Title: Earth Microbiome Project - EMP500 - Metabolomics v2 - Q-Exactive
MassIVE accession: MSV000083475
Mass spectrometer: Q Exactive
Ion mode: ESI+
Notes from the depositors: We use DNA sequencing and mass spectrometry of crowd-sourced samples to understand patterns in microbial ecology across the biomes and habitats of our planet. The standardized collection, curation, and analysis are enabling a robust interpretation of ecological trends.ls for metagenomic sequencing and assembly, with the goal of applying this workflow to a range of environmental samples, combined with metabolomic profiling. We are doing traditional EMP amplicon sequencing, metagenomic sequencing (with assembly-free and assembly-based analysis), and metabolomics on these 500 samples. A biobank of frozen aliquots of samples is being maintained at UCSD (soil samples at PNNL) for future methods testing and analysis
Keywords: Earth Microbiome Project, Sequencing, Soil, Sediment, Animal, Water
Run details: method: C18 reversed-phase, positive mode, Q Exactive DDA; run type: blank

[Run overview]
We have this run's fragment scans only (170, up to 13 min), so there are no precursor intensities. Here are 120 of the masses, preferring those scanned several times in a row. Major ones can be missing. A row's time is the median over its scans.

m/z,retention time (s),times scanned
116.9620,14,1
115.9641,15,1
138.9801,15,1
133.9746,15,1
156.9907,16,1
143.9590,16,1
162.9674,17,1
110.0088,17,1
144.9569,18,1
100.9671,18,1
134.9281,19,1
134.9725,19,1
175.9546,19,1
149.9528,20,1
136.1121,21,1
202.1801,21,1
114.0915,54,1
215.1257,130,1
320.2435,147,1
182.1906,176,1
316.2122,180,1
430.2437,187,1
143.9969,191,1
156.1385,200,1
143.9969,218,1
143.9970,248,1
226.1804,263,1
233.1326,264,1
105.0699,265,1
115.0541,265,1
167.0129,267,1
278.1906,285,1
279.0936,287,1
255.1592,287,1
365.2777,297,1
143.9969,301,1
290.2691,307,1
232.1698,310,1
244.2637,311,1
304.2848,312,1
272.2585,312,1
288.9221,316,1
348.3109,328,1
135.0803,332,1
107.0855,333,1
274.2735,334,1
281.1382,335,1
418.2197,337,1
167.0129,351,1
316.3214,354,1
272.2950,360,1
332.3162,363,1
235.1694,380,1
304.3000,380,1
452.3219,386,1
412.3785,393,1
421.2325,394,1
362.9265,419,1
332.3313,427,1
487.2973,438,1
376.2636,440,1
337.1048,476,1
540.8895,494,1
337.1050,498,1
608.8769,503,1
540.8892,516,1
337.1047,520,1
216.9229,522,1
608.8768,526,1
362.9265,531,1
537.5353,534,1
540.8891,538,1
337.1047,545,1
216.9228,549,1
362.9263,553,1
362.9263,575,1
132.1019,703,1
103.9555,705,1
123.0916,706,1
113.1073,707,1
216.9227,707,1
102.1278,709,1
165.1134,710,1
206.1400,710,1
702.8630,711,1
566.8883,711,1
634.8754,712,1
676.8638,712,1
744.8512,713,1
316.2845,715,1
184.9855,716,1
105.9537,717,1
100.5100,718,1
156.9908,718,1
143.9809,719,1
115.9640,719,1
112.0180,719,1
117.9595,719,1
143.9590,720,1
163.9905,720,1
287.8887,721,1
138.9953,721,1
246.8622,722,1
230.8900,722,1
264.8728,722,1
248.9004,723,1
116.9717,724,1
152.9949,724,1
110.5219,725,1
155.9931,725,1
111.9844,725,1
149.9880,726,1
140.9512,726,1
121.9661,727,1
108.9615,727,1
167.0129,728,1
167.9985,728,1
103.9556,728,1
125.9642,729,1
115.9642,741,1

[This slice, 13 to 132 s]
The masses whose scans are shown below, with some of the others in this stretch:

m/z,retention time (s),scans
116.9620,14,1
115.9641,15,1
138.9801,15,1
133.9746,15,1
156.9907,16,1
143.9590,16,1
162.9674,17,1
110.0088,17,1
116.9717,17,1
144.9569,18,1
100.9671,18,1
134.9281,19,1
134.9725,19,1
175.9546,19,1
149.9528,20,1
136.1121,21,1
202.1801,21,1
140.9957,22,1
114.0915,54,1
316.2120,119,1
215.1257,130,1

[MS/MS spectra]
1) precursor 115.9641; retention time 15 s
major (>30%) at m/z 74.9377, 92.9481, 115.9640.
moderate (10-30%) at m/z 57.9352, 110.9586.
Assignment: Likely inorganic or metal-containing ion. (p = 0.80)

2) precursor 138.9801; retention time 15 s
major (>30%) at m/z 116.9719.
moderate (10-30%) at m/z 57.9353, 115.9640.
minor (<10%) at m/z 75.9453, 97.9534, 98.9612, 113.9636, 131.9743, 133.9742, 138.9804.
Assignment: Likely inorganic or metal-containing ion. (p = 0.80)

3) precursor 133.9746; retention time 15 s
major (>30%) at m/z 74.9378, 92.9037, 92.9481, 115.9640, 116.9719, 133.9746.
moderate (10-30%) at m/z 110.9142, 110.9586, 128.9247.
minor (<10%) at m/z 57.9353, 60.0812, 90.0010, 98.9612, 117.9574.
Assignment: Likely inorganic or metal-containing ion. (p = 0.80)

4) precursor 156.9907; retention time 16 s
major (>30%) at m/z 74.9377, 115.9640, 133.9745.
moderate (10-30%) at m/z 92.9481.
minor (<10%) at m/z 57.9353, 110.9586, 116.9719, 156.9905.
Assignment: Likely inorganic or metal-containing ion. (p = 0.80)

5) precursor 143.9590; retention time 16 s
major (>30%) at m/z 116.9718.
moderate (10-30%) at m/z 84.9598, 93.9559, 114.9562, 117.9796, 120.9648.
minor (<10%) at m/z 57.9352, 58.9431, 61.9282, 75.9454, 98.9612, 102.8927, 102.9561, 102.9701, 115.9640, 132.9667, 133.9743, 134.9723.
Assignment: Likely inorganic or metal-containing ion. (p = 0.80)

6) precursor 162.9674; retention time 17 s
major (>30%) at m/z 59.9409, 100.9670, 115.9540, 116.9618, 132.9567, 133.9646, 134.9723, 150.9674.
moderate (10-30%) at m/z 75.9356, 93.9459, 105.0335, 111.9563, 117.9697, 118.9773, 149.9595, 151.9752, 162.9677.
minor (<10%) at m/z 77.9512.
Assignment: Likely inorganic or metal-containing ion. (p = 0.80)

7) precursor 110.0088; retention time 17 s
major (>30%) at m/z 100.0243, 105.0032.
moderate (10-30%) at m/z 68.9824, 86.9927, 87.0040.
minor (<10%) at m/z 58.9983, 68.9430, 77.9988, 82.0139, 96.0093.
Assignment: Likely magnesium adduct ion: MgC3H4NO2+. (p = 0.96)

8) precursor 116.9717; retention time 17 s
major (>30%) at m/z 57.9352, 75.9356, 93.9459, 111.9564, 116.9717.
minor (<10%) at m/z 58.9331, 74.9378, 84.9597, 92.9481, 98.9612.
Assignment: Likely inorganic or metal-containing ion. (p = 0.80)

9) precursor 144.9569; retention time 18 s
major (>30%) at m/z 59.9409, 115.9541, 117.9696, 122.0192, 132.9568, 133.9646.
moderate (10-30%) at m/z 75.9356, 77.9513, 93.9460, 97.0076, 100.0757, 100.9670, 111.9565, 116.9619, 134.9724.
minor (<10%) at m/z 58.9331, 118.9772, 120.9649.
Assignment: Losses from the precursor: CO to 116.9619, CO2 to 100.9670.

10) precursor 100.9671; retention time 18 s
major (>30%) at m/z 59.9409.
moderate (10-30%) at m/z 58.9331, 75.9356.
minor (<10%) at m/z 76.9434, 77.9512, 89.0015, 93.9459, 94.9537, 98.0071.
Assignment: Likely inorganic or metal-containing ion. (p = 0.80)

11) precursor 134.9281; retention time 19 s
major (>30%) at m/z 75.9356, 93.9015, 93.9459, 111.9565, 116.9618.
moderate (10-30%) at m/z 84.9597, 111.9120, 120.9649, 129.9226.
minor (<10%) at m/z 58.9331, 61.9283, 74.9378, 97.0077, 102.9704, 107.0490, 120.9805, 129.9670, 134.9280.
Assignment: Likely inorganic or metal-containing ion. (p = 0.80)

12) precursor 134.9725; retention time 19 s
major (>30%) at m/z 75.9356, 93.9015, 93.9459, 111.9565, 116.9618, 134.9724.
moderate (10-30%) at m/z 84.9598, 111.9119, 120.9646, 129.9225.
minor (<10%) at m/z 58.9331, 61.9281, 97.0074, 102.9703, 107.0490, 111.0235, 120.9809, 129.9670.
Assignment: Likely inorganic or metal-containing ion. (p = 0.80)

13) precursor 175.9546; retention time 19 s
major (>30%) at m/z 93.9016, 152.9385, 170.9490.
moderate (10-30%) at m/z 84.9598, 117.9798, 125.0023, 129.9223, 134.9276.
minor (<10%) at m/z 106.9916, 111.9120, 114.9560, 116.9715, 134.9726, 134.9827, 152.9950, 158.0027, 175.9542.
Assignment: Likely inorganic or metal-containing ion. (p = 0.80)

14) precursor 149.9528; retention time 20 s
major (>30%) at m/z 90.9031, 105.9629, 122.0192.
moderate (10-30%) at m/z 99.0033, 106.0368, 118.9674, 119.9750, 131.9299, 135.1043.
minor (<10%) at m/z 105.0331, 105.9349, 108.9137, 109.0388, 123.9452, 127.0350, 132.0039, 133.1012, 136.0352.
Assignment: Likely inorganic or metal-containing ion. A better scan would help confirm this. (p = 0.78)

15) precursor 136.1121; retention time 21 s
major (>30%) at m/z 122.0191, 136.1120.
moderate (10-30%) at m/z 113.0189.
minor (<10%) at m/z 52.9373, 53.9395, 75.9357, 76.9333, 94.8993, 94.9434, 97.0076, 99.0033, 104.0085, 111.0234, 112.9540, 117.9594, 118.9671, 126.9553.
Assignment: Best ion formula, uncertain: C9H14N+.

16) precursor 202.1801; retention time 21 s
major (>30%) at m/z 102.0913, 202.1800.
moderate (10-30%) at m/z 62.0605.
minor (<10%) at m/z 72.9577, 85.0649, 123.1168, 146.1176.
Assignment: [M+H]+ of C11H23NO2, probably 4-Hydroxy-1-(2-hydroxyethyl)-2,2,6,6-tetramethylpiperidine, CC1(C)CC(O)CC(C)(C)N1CCO. (p = 0.78). Class: Piperidines.
Ranked candidates for C11H23NO2 [M+H]+:
- 4-Hydroxy-1-(2-hydroxyethyl)-2,2,6,6-tetramethylpiperidine, CC1(C)CC(O)CC(C)(C)N1CCO (78%)
- 1-(2-hydroxyethyl)-2,2,5,6-tetramethylpiperidin-4-ol, CC1C(O)CC(C)(C)N(CCO)C1C (4%)
- 1-(2-hydroxyethyl)-2,2,5,5-tetramethylpiperidin-4-ol, CC1(C)CN(CCO)C(C)(C)CC1O (4%)
- none of these (14%)
Peak assignments:
- m/z 62.0605 C2H8NO+
- m/z 85.0649 C5H9O+
- m/z 102.0913 C5H12NO+
- m/z 123.1168 C9H15+
- m/z 146.1176 C7H16NO2+
- m/z 202.1800 C11H24NO2+ (precursor)

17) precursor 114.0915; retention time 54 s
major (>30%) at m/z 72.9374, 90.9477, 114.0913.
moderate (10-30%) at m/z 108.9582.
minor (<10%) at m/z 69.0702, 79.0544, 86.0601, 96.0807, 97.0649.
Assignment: Best ion formula, uncertain: C6H12NO+. Some main peaks are unassigned, so the spectrum may be mixed.

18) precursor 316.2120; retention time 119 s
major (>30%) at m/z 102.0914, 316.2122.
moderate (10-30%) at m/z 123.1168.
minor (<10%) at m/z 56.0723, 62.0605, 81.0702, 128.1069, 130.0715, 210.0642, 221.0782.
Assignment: C16H30NO5+; most likely C16H29NO5 as [M+H]+. No structure assigned. (p = 0.89). Class: Fatty Acyls.
Ranked candidates for C16H29NO5 [M+H]+:
- COC(=O)CCC(=O)OCCN1C(C)(C)CC(O)CC1(C)C (11%)
- CC1(C)CC(OC(=O)CCCC(=O)O)CC(C)(C)N1CCO (in silico) (3%)
- COC(=O)CCC(=O)OC1CC(C)(C)N(CCO)C(C)(C)C1 (in silico) (3%)
- none of these (83%)
Peak assignments:
- m/z 62.0605 C2H8NO+
- m/z 81.0702 C6H9+
- m/z 102.0914 C5H12NO+
- m/z 123.1168 C9H15+
- m/z 128.1069 C7H14NO+
- m/z 316.2122 C16H30NO5+ (precursor)

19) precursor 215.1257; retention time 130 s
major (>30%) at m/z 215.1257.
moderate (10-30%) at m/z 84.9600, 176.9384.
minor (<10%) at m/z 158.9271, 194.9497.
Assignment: Likely inorganic or metal-containing ion. A better scan would help confirm this. (p = 0.74)

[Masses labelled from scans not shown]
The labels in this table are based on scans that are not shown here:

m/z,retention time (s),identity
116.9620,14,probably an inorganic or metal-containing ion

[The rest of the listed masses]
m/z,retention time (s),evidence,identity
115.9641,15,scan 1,probably an inorganic or metal-containing ion
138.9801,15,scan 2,probably an inorganic or metal-containing ion
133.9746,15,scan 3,probably an inorganic or metal-containing ion
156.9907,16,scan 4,probably an inorganic or metal-containing ion
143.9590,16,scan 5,probably an inorganic or metal-containing ion
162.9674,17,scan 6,probably an inorganic or metal-containing ion
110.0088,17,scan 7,probably a magnesium adduct ion
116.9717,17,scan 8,probably an inorganic or metal-containing ion
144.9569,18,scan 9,unknown
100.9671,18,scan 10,probably an inorganic or metal-containing ion
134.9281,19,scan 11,probably an inorganic or metal-containing ion
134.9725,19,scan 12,probably an inorganic or metal-containing ion
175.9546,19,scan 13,probably an inorganic or metal-containing ion
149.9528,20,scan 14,probably an inorganic or metal-containing ion
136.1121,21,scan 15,tentatively C9H14N+
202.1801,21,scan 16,"likely 4-Hydroxy-1-(2-hydroxyethyl)-2,2,6,6-tetramethylpiperidine, C11H23NO2 [M+H]+, usually a lab contaminant"
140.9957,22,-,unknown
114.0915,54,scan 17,tentatively C6H12NO+ (the spectrum may be mixed)
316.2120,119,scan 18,probably C16H29NO5 [M+H]+
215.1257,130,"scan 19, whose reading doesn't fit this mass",unknown